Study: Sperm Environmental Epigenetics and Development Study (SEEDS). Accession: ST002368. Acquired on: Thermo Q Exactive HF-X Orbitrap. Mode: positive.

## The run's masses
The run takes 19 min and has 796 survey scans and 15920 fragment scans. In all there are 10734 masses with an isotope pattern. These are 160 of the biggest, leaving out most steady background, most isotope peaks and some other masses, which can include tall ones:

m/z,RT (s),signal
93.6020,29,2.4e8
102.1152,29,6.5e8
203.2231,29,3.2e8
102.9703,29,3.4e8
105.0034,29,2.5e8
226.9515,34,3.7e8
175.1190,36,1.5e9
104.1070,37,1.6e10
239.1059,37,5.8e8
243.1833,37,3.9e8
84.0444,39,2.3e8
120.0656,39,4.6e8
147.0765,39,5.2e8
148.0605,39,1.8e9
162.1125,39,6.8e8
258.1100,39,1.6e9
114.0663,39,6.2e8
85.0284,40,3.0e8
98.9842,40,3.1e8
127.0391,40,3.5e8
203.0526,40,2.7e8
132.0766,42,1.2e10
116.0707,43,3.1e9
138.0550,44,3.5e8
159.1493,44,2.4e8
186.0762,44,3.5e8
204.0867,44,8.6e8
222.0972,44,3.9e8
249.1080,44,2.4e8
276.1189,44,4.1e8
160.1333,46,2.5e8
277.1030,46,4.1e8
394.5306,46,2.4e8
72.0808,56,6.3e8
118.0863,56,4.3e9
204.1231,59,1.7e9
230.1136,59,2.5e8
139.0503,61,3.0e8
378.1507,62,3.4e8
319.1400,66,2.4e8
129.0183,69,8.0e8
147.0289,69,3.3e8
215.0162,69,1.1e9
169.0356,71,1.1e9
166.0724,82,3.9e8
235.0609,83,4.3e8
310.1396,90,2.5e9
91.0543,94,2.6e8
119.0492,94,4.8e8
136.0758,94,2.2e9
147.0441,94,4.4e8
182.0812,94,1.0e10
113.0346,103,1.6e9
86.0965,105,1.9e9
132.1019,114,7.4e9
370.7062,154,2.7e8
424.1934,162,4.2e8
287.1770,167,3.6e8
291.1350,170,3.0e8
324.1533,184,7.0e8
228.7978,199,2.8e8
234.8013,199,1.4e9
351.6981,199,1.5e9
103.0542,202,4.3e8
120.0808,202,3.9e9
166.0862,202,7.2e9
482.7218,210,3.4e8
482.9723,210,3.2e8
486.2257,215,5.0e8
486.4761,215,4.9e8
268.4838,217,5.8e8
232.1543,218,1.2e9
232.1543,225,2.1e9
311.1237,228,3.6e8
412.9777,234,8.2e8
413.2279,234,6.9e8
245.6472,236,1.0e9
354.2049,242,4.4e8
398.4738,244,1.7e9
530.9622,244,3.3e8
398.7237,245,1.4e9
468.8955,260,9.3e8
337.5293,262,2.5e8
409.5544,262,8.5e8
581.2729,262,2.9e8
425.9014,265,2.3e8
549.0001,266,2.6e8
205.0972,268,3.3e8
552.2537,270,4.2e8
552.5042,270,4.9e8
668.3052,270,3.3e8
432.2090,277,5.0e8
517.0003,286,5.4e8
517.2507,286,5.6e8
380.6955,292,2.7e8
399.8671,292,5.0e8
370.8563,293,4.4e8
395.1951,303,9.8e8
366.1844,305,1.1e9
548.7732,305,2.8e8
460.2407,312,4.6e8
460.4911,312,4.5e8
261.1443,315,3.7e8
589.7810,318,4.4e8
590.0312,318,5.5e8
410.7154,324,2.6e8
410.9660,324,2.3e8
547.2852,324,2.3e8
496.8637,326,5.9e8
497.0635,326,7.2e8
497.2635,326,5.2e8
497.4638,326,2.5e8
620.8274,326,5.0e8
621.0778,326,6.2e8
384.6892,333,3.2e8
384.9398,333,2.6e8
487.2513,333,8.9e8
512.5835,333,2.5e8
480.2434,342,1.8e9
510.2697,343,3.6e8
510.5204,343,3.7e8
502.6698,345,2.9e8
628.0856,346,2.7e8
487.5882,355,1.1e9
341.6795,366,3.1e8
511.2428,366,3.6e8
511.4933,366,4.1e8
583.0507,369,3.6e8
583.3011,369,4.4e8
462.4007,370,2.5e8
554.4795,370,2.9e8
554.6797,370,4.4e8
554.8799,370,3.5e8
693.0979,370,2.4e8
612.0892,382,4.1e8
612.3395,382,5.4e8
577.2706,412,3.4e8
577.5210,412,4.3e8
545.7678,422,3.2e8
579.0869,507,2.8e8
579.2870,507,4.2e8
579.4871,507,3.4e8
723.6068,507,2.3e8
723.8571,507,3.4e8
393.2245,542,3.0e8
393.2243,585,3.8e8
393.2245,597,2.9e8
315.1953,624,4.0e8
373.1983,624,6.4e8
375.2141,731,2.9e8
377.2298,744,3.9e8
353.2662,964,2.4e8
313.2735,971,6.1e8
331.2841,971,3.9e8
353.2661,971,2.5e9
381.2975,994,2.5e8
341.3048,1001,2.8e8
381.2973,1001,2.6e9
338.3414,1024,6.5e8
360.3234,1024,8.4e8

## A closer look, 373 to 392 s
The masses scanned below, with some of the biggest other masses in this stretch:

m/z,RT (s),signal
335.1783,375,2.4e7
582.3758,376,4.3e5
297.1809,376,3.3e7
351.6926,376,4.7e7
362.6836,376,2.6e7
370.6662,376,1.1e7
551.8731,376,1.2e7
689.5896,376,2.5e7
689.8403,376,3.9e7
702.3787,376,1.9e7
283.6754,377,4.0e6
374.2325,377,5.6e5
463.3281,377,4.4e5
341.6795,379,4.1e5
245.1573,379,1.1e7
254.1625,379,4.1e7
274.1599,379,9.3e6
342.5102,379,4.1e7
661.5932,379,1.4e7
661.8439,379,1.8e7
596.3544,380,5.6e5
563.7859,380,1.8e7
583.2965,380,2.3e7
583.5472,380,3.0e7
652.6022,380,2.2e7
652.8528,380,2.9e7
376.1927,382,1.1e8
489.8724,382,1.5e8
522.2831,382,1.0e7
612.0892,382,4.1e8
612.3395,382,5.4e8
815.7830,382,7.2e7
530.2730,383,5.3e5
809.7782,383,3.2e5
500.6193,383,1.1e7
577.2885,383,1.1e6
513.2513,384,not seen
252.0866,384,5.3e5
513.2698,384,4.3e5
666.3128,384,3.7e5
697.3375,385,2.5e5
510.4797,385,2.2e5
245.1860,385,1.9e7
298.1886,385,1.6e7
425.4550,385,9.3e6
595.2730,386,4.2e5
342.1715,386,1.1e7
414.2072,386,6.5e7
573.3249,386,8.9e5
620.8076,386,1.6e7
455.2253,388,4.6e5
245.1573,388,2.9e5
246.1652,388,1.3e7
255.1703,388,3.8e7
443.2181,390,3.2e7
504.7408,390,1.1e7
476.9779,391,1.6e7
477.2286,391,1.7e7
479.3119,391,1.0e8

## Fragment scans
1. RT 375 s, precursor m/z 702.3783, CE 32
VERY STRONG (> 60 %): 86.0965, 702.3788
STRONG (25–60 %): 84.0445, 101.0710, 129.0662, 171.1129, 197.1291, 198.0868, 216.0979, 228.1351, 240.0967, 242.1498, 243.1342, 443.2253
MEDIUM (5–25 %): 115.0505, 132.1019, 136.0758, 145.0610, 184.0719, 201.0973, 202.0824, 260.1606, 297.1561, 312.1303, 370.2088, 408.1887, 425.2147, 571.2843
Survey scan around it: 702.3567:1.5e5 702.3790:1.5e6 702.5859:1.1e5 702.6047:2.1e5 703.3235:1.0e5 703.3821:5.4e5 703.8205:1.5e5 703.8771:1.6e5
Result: C29H52N9O11+; most likely C29H51N9O11 as [M+H]+. No structure assigned. Confidence 0.98. Likely class: Polypeptides.
Annotated peaks: m/z 84.0445 C4H6NO+ | m/z 86.0965 C5H12N+ | m/z 101.0710 C4H9N2O+ | m/z 115.0505 C4H7N2O2+ | m/z 129.0662 C5H9N2O2+ | m/z 132.1019 C6H14NO2+ | m/z 136.0758 C8H10NO+ | m/z 145.0610 C5H9N2O3+ | m/z 171.1129 C8H15N2O2+ | m/z 184.0719 C7H10N3O3+ | m/z 197.1291 C10H17N2O2+ | m/z 198.0868 C8H12N3O3+ | m/z 202.0824 C7H12N3O4+ | m/z 216.0979 C8H14N3O4+ | m/z 228.1351 C10H18N3O3+ | m/z 240.0967 C8H12N6O3+• | m/z 242.1498 C11H20N3O3+ | m/z 243.1342 C11H19N2O4+ | m/z 260.1606 C11H22N3O4+ | m/z 297.1561 C13H21N4O4+ | m/z 408.1887 C18H26N5O6+ | m/z 571.2843 C23H39N8O9+ | m/z 702.3788 C29H52N9O11+ (precursor)

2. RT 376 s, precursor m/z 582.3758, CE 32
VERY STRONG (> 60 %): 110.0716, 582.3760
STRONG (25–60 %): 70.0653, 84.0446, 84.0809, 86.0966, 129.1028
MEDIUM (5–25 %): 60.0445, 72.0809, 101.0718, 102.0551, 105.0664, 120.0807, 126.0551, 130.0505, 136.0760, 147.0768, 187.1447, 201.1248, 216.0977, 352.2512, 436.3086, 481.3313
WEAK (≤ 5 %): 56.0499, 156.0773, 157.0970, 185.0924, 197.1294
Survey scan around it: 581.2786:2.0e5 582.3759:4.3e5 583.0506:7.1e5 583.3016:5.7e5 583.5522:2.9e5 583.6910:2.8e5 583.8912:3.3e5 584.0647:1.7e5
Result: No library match. Ranked ion formulas (unconfirmed): C30H52N3O8+ 0.19. Small ions: 157.0970 C7H13N2O2+, 156.0773 C6H10N3O2+, 147.0768 C5H11N2O3+, 136.0760 C8H10NO+, 130.0505 C5H8NO3+, 129.1028 C6H13N2O+, 126.0551 C6H8NO2+, 120.0807 C8H10N+, 110.0716 C5H8N3+, 105.0664 C3H9N2O2+, 102.0551 C4H8NO2+, 86.0966 C5H12N+, 84.0809 C5H10N+, 84.0446 C4H6NO+, 72.0809 C4H10N+, 70.0653 C4H8N+, 60.0445 C2H6NO+, 56.0499 C3H6N+. Often a marker: 120.0807 (phenylalanine immonium), 110.0716 (histidine immonium), 86.0966 (leucine or isoleucine immonium); isomers are possible. The spectrum may be mixed.

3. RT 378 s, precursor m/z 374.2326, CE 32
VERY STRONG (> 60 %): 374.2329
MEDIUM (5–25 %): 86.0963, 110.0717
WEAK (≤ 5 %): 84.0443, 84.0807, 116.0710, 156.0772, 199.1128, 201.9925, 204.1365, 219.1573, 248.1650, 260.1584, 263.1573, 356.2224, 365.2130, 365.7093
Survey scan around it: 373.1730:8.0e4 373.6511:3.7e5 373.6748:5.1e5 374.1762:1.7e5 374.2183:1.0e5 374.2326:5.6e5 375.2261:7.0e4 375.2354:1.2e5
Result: Best ion formula, uncertain: C22H32NO4+. This ion alone may not settle the call. Confidence 0.78. The spectrum may be mixed.
Annotated peaks: m/z 84.0443 C4H6NO+ | m/z 84.0807 C5H10N+ | m/z 86.0963 C5H12N+ | m/z 116.0710 C5H10NO2+ | m/z 199.1128 C14H15O+ | m/z 248.1650 C15H22NO2+ | m/z 356.2224 C22H30NO3+ | m/z 374.2329 C22H32NO4+ (precursor)

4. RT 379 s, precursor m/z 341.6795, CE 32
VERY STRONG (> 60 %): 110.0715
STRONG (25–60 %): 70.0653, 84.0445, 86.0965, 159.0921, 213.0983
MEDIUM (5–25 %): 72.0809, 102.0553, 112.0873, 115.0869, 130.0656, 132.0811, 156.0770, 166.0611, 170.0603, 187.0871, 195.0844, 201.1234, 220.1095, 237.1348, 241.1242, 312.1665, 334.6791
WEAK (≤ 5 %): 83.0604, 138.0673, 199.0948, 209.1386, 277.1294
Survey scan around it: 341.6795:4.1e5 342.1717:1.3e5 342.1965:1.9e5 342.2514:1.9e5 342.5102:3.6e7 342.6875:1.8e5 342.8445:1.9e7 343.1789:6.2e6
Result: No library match. No confident formula. Small ions: 132.0811 C9H10N+, 130.0656 C9H8N+, 115.0869 C5H11N2O+, 112.0873 C5H10N3+, 110.0715 C5H8N3+, 102.0553 C4H8NO2+, 86.0965 C5H12N+, 84.0445 C4H6NO+, 72.0809 C4H10N+, 70.0653 C4H8N+. Often a marker: 130.0656 (indole methylene), 110.0715 (histidine immonium), 86.0965 (leucine or isoleucine immonium); isomers are possible. The spectrum may be mixed.

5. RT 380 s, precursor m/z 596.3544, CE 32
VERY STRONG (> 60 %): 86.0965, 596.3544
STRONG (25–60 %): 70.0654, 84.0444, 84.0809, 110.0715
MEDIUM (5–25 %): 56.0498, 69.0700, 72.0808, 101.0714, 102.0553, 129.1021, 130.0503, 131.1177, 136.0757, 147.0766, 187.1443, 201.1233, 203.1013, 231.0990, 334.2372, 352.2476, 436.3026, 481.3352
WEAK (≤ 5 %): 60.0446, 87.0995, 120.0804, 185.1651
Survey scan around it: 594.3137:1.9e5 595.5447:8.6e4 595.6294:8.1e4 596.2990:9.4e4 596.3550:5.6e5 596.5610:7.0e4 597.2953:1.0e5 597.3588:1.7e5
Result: Formula C30H49N3O9 ([M+H]+), rings plus double bonds: 8. No structure assigned.
Annotated peaks: m/z 56.0498 C3H6N+ | m/z 60.0446 C2H6NO+ | m/z 69.0700 C5H9+ | m/z 70.0654 C4H8N+ | m/z 72.0808 C4H10N+ | m/z 84.0444 C4H6NO+ | m/z 84.0809 C5H10N+ | m/z 86.0965 C5H12N+ | m/z 101.0714 C4H9N2O+ | m/z 102.0553 C4H8NO2+ | m/z 110.0715 C5H8N3+ | m/z 120.0804 C8H10N+ | m/z 129.1021 C6H13N2O+ | m/z 130.0503 C5H8NO3+ | m/z 131.1177 C6H15N2O+ | m/z 136.0757 C8H10NO+ | m/z 147.0766 C5H11N2O3+ | m/z 185.1651 C10H21N2O+ | m/z 187.1443 C9H19N2O2+ | m/z 201.1233 C9H17N2O3+ | m/z 334.2372 C20H32NO3+ | m/z 352.2476 C20H34NO4+ | m/z 436.3026 C20H42N3O7+ | m/z 596.3544 C30H50N3O9+ (precursor)

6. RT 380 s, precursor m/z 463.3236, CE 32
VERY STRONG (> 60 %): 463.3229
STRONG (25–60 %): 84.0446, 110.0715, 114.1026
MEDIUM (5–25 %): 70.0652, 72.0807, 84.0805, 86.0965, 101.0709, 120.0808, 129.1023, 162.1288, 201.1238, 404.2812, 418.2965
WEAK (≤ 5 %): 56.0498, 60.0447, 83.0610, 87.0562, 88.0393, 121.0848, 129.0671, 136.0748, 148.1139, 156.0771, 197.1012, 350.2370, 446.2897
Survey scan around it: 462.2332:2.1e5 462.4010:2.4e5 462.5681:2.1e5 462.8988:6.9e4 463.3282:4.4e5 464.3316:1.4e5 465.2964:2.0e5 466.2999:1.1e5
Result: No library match. Ranked ion formulas (unconfirmed): C20H43N6O6+ 0.23. Small ions: 156.0771 C6H10N3O2+, 129.1023 C6H13N2O+, 120.0808 C8H10N+, 114.1026 C5H12N3+, 110.0715 C5H8N3+, 101.0709 C4H9N2O+, 88.0393 C3H6NO2+, 86.0965 C5H12N+, 84.0805 C5H10N+, 84.0446 C4H6NO+, 83.0610 C4H7N2+, 72.0807 C4H10N+, 70.0652 C4H8N+, 60.0447 C2H6NO+, 56.0498 C3H6N+. Often a marker: 120.0808 (phenylalanine immonium), 110.0715 (histidine immonium), 86.0965 (leucine or isoleucine immonium); isomers are possible.

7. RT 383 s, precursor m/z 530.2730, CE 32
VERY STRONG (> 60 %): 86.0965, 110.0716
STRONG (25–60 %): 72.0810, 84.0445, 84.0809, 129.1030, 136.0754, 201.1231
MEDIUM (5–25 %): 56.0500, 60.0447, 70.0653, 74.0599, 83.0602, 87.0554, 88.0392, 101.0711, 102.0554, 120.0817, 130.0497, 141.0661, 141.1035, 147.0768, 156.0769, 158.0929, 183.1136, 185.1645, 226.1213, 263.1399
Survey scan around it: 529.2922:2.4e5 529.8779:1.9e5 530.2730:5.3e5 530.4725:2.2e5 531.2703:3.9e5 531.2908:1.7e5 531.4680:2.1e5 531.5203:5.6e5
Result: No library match. No confident formula. Small ions: 158.0929 C6H12N3O2+, 156.0769 C6H10N3O2+, 147.0768 C5H11N2O3+, 141.0661 C6H9N2O2+, 136.0754 C8H10NO+, 130.0497 C5H8NO3+, 110.0716 C5H8N3+, 102.0554 C4H8NO2+, 101.0711 C4H9N2O+, 88.0392 C3H6NO2+, 87.0554 C3H7N2O+, 86.0965 C5H12N+, 84.0809 C5H10N+, 84.0445 C4H6NO+, 83.0602 C4H7N2+, 74.0599 C3H8NO+, 72.0810 C4H10N+, 70.0653 C4H8N+, 60.0447 C2H6NO+, 56.0500 C3H6N+. Often a marker: 136.0754 (tyrosine immonium), 110.0716 (histidine immonium), 86.0965 (leucine or isoleucine immonium); isomers are possible. The spectrum may be mixed.

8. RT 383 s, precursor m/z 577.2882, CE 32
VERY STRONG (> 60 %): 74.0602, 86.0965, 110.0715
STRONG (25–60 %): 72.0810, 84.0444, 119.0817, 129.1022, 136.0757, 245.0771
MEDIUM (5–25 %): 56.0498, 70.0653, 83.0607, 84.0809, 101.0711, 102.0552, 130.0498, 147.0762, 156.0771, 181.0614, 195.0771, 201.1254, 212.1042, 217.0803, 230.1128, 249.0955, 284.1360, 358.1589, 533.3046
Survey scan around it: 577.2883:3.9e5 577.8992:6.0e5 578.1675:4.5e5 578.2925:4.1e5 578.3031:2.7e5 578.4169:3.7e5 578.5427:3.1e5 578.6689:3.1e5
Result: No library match. No confident formula. Small ions: 156.0771 C6H10N3O2+, 147.0762 C5H11N2O3+, 136.0757 C8H10NO+, 130.0498 C5H8NO3+, 129.1022 C6H13N2O+, 119.0817 C4H11N2O2+, 110.0715 C5H8N3+, 102.0552 C4H8NO2+, 101.0711 C4H9N2O+, 86.0965 C5H12N+, 84.0809 C5H10N+, 84.0444 C4H6NO+, 83.0607 C4H7N2+, 74.0602 C3H8NO+, 72.0810 C4H10N+, 70.0653 C4H8N+, 56.0498 C3H6N+. Often a marker: 136.0757 (tyrosine immonium), 110.0715 (histidine immonium), 86.0965 (leucine or isoleucine immonium); isomers are possible. The spectrum may be mixed.

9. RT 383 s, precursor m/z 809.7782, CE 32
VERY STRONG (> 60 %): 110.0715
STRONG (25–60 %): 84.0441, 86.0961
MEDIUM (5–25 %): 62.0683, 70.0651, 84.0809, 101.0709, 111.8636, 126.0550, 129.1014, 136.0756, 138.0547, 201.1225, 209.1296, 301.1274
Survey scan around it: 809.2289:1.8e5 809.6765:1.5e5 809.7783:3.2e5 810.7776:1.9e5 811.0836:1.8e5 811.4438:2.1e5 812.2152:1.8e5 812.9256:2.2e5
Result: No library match. No confident formula. Small ions: 138.0547 C7H8NO2+, 136.0756 C8H10NO+, 126.0550 C6H8NO2+, 110.0715 C5H8N3+, 101.0709 C4H9N2O+, 86.0961 C5H12N+, 84.0809 C5H10N+, 84.0441 C4H6NO+, 70.0651 C4H8N+. Often a marker: 110.0715 (histidine immonium), 86.0961 (leucine or isoleucine immonium), 84.0809 (lysine or pipecolate immonium); isomers are possible. The spectrum may be mixed.

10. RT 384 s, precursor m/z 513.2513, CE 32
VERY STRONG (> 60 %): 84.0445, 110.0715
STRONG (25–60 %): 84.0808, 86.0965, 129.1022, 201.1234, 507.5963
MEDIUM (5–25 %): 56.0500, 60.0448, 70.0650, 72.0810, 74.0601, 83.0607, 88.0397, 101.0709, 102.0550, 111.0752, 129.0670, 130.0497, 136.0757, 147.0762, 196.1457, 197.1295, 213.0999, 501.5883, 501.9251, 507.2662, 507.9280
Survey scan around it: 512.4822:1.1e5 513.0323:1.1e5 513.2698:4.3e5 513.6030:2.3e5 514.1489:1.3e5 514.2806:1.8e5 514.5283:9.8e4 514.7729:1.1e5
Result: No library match. No confident formula. Small ions: 147.0762 C5H11N2O3+, 136.0757 C8H10NO+, 130.0497 C5H8NO3+, 129.1022 C6H13N2O+, 110.0715 C5H8N3+, 102.0550 C4H8NO2+, 101.0709 C4H9N2O+, 88.0397 C3H6NO2+, 86.0965 C5H12N+, 84.0808 C5H10N+, 84.0445 C4H6NO+, 83.0607 C4H7N2+, 74.0601 C3H8NO+, 72.0810 C4H10N+, 70.0650 C4H8N+, 60.0448 C2H6NO+, 56.0500 C3H6N+. Often a marker: 110.0715 (histidine immonium), 86.0965 (leucine or isoleucine immonium), 84.0808 (lysine or pipecolate immonium); isomers are possible.

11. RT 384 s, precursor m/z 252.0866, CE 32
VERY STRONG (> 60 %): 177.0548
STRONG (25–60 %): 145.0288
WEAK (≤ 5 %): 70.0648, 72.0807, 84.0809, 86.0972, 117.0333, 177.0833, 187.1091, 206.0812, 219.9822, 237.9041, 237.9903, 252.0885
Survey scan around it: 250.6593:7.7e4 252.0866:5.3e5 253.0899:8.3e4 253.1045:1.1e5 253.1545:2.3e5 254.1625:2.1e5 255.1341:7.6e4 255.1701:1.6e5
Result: Composition C12H14NO5+; not identified further. Confidence 0.99.
Annotated peaks: m/z 117.0333 C8H5O+ | m/z 145.0288 C9H5O2+ | m/z 177.0548 C10H9O3+ | m/z 252.0885 C12H14NO5+ (precursor)

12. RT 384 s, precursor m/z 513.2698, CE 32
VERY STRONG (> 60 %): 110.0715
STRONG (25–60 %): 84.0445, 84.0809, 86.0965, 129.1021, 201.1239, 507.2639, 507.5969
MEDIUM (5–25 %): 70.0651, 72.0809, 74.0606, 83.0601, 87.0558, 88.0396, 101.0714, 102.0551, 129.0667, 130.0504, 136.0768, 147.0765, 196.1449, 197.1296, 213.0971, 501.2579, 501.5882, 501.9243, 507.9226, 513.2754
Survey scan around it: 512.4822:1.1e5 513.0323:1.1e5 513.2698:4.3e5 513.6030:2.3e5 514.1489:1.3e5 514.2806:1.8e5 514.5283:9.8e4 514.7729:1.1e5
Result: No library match. No confident formula. Small ions: 147.0765 C5H11N2O3+, 130.0504 C5H8NO3+, 129.1021 C6H13N2O+, 110.0715 C5H8N3+, 102.0551 C4H8NO2+, 101.0714 C4H9N2O+, 88.0396 C3H6NO2+, 87.0558 C3H7N2O+, 86.0965 C5H12N+, 84.0809 C5H10N+, 84.0445 C4H6NO+, 83.0601 C4H7N2+, 74.0606 C3H8NO+, 72.0809 C4H10N+, 70.0651 C4H8N+. Often a marker: 110.0715 (histidine immonium), 86.0965 (leucine or isoleucine immonium), 84.0809 (lysine or pipecolate immonium); isomers are possible. The spectrum may be mixed.

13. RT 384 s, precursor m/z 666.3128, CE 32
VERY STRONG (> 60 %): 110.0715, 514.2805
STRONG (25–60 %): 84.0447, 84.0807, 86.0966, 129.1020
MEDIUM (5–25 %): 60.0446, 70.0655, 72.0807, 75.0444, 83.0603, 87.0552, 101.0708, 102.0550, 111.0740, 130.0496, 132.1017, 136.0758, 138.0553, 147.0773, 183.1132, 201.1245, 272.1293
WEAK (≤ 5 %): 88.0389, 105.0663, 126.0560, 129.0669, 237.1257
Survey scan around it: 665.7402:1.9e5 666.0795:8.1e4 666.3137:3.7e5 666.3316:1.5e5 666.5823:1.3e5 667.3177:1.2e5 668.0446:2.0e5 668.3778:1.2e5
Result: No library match. No confident formula. Small ions: 138.0553 C7H8NO2+, 136.0758 C8H10NO+, 132.1017 C6H14NO2+, 130.0496 C5H8NO3+, 129.1020 C6H13N2O+, 110.0715 C5H8N3+, 102.0550 C4H8NO2+, 101.0708 C4H9N2O+, 87.0552 C3H7N2O+, 86.0966 C5H12N+, 84.0807 C5H10N+, 84.0447 C4H6NO+, 83.0603 C4H7N2+, 75.0444 C3H7O2+, 72.0807 C4H10N+, 70.0655 C4H8N+, 60.0446 C2H6NO+. Often a marker: 110.0715 (histidine immonium), 86.0966 (leucine or isoleucine immonium), 84.0807 (lysine or pipecolate immonium); isomers are possible. The spectrum may be mixed.

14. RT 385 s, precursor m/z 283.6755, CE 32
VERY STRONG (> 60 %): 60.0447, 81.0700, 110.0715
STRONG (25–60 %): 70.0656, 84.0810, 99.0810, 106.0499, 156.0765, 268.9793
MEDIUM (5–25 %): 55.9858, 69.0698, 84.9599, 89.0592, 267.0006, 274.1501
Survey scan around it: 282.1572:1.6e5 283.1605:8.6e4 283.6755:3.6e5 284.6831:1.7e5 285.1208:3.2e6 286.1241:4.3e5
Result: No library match. No confident formula. Small ions: 81.0700 C6H9+, 70.0656 C4H8N+, 69.0698 C5H9+, 60.0447 C2H6NO+. Often a marker: 70.0656 (proline immonium); isomers are possible.

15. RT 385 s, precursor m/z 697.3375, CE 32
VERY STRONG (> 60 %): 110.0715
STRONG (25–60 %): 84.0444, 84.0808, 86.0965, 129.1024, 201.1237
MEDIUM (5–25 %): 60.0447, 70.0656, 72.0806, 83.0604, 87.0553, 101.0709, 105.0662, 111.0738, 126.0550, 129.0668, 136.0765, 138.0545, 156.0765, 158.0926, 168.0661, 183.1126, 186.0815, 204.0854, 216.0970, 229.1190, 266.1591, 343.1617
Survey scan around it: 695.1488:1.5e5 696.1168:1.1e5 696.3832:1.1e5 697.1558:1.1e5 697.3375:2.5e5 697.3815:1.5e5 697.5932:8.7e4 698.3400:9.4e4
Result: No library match. No confident formula. Small ions: 168.0661 C8H10NO3+, 158.0926 C6H12N3O2+, 156.0765 C6H10N3O2+, 129.1024 C6H13N2O+, 126.0550 C6H8NO2+, 110.0715 C5H8N3+, 105.0662 C3H9N2O2+, 101.0709 C4H9N2O+, 87.0553 C3H7N2O+, 86.0965 C5H12N+, 84.0808 C5H10N+, 84.0444 C4H6NO+, 83.0604 C4H7N2+, 72.0806 C4H10N+, 70.0656 C4H8N+, 60.0447 C2H6NO+. Often a marker: 110.0715 (histidine immonium), 86.0965 (leucine or isoleucine immonium), 84.0808 (lysine or pipecolate immonium); isomers are possible. The spectrum may be mixed.

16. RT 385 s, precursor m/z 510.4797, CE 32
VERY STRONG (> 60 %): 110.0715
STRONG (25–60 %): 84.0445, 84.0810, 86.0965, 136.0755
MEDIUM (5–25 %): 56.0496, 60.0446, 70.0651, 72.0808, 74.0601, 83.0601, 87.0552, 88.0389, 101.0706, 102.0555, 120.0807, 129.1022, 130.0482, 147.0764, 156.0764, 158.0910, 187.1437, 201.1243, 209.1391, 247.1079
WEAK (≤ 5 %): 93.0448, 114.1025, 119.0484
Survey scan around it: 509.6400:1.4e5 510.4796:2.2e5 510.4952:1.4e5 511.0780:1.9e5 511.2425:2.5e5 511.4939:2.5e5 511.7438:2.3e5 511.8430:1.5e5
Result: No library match. No confident formula. Small ions: 156.0764 C6H10N3O2+, 147.0764 C5H11N2O3+, 136.0755 C8H10NO+, 129.1022 C6H13N2O+, 120.0807 C8H10N+, 110.0715 C5H8N3+, 102.0555 C4H8NO2+, 101.0706 C4H9N2O+, 88.0389 C3H6NO2+, 87.0552 C3H7N2O+, 86.0965 C5H12N+, 84.0810 C5H10N+, 84.0445 C4H6NO+, 83.0601 C4H7N2+, 74.0601 C3H8NO+, 72.0808 C4H10N+, 70.0651 C4H8N+, 60.0446 C2H6NO+, 56.0496 C3H6N+. Often a marker: 136.0755 (tyrosine immonium), 110.0715 (histidine immonium), 86.0965 (leucine or isoleucine immonium); isomers are possible. The spectrum may be mixed.

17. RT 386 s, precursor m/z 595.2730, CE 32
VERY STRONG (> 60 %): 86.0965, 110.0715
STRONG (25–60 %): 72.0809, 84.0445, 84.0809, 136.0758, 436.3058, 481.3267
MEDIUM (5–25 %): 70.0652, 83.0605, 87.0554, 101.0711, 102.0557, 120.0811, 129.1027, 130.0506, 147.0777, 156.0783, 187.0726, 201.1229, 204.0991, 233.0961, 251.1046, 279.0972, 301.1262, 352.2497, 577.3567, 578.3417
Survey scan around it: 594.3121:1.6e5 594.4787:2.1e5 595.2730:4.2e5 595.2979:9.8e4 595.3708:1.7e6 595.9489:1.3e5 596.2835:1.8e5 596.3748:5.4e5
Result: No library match. No confident formula. Small ions: 136.0758 C8H10NO+, 130.0506 C5H8NO3+, 129.1027 C6H13N2O+, 120.0811 C8H10N+, 110.0715 C5H8N3+, 101.0711 C4H9N2O+, 87.0554 C3H7N2O+, 86.0965 C5H12N+, 84.0809 C5H10N+, 84.0445 C4H6NO+, 83.0605 C4H7N2+, 72.0809 C4H10N+, 70.0652 C4H8N+. Often a marker: 136.0758 (tyrosine immonium), 110.0715 (histidine immonium), 86.0965 (leucine or isoleucine immonium); isomers are possible. The spectrum may be mixed.

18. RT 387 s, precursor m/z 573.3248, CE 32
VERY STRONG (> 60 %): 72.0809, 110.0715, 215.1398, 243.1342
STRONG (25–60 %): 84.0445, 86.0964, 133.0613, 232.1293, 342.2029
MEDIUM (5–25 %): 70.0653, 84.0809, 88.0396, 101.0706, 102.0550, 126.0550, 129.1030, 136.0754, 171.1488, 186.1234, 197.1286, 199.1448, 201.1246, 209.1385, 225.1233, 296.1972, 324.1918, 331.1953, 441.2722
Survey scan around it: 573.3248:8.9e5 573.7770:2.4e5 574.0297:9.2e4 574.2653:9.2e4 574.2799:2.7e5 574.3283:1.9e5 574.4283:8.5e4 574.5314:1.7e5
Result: C25H45N6O9+; most likely C25H44N6O9 as [M+H]+. No structure assigned. Confidence 0.99. Likely class: Carboxylic acids and derivatives.
Structure candidates for C25H44N6O9 [M+H]+, most likely first: CC(C)CC(NC(=O)C(N)CCC(=O)O)C(=O)NC(C(=O)NC(C(=O)NC(CC(N)=O)C(=O)O)C(C)C)C(C)C (in silico) 0.15 | other 0.85
Annotated peaks: m/z 70.0653 C4H8N+ | m/z 72.0809 C4H10N+ | m/z 84.0445 C4H6NO+ | m/z 84.0809 C5H10N+ | m/z 86.0964 C5H12N+ | m/z 88.0396 C3H6NO2+ | m/z 101.0706 C4H9N2O+ | m/z 102.0550 C4H8NO2+ | m/z 110.0715 C5H8N3+ | m/z 126.0550 C6H8NO2+ | m/z 129.1030 C6H13N2O+ | m/z 133.0613 C4H9N2O3+ | m/z 136.0754 C8H10NO+ | m/z 171.1488 C9H19N2O+ | m/z 186.1234 C8H16N3O2+ | m/z 197.1286 C10H17N2O2+ | m/z 199.1448 C10H19N2O2+ | m/z 209.1385 C9H21O5+ | m/z 215.1398 C10H19N2O3+ | m/z 225.1233 C11H17N2O3+ | m/z 232.1293 C9H18N3O4+ | m/z 243.1342 C11H19N2O4+ | m/z 296.1972 C15H26N3O3+ | m/z 324.1918 C16H26N3O4+ | m/z 342.2029 C16H28N3O5+ | m/z 441.2722 C21H37N4O6+

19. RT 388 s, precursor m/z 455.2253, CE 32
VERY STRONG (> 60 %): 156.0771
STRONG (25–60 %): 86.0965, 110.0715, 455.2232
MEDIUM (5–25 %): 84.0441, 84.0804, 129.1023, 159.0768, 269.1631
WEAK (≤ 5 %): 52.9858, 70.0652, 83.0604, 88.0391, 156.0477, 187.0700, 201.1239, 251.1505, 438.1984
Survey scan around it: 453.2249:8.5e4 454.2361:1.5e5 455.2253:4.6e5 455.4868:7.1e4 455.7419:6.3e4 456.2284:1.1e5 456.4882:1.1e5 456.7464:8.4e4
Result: C19H31N6O7+; most likely C19H30N6O7 as [M+H]+. No structure assigned. Confidence 0.96. Likely class: Polypeptides.
Structure candidates for C19H30N6O7 [M+H]+, most likely first: CCC(C)C(NC(=O)CNC(=O)C(N)CCC(=O)O)C(=O)NC(Cc1cnc[nH]1)C(=O)O (in silico) 0.12 | CC(C)CC(NC(=O)CNC(=O)C(N)CCC(=O)O)C(=O)NC(Cc1cnc[nH]1)C(=O)O (in silico) 0.04 | other 0.84
Annotated peaks: m/z 84.0441 C4H6NO+ | m/z 84.0804 C5H10N+ | m/z 86.0965 C5H12N+ | m/z 110.0715 C5H8N3+ | m/z 129.1023 C6H13N2O+ | m/z 156.0771 C6H10N3O2+ | m/z 159.0768 C6H11N2O3+ | m/z 455.2232 C19H31N6O7+ (precursor)

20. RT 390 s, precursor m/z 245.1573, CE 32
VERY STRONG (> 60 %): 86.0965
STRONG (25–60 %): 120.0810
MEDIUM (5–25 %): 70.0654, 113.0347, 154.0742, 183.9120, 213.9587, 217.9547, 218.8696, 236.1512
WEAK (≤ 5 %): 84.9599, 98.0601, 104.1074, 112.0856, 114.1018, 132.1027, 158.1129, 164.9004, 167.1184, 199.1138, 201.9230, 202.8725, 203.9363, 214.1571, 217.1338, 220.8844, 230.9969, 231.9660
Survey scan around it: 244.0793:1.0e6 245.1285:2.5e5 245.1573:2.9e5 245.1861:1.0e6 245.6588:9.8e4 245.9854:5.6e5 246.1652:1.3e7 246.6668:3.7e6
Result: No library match. No confident formula. Small ions: 86.0965 C5H12N+. Often a marker: 86.0965 (leucine or isoleucine immonium); isomers are possible. The spectrum may be mixed.

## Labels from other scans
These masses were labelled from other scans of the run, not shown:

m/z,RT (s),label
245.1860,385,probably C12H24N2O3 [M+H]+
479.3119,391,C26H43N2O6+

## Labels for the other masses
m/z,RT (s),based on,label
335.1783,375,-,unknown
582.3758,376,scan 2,unknown
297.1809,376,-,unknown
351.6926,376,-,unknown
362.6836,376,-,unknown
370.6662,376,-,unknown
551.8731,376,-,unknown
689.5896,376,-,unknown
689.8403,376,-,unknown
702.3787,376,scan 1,probably C29H51N9O11 [M+H]+
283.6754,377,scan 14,unknown
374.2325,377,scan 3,tentatively C22H32NO4+ (the spectrum may be mixed)
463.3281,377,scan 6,unknown
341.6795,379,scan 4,unknown
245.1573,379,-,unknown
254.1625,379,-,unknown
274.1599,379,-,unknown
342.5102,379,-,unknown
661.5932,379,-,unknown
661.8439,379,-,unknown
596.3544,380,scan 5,probably C30H49N3O9 [M+H]+
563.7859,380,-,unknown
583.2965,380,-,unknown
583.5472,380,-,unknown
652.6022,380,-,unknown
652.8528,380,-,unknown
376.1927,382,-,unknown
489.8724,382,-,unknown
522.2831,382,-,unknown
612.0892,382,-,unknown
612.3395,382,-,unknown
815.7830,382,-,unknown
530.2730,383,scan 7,unknown
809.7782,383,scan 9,unknown
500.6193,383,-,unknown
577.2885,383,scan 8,unknown
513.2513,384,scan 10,unknown
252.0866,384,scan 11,C12H14NO5+
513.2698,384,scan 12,unknown
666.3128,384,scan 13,unknown
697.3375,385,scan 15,unknown
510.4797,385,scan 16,unknown
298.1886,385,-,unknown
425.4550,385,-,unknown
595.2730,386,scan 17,unknown
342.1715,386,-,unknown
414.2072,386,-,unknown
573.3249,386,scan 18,probably C25H44N6O9 [M+H]+
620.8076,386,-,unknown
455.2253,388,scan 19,probably C19H30N6O7 [M+H]+
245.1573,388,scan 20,unknown
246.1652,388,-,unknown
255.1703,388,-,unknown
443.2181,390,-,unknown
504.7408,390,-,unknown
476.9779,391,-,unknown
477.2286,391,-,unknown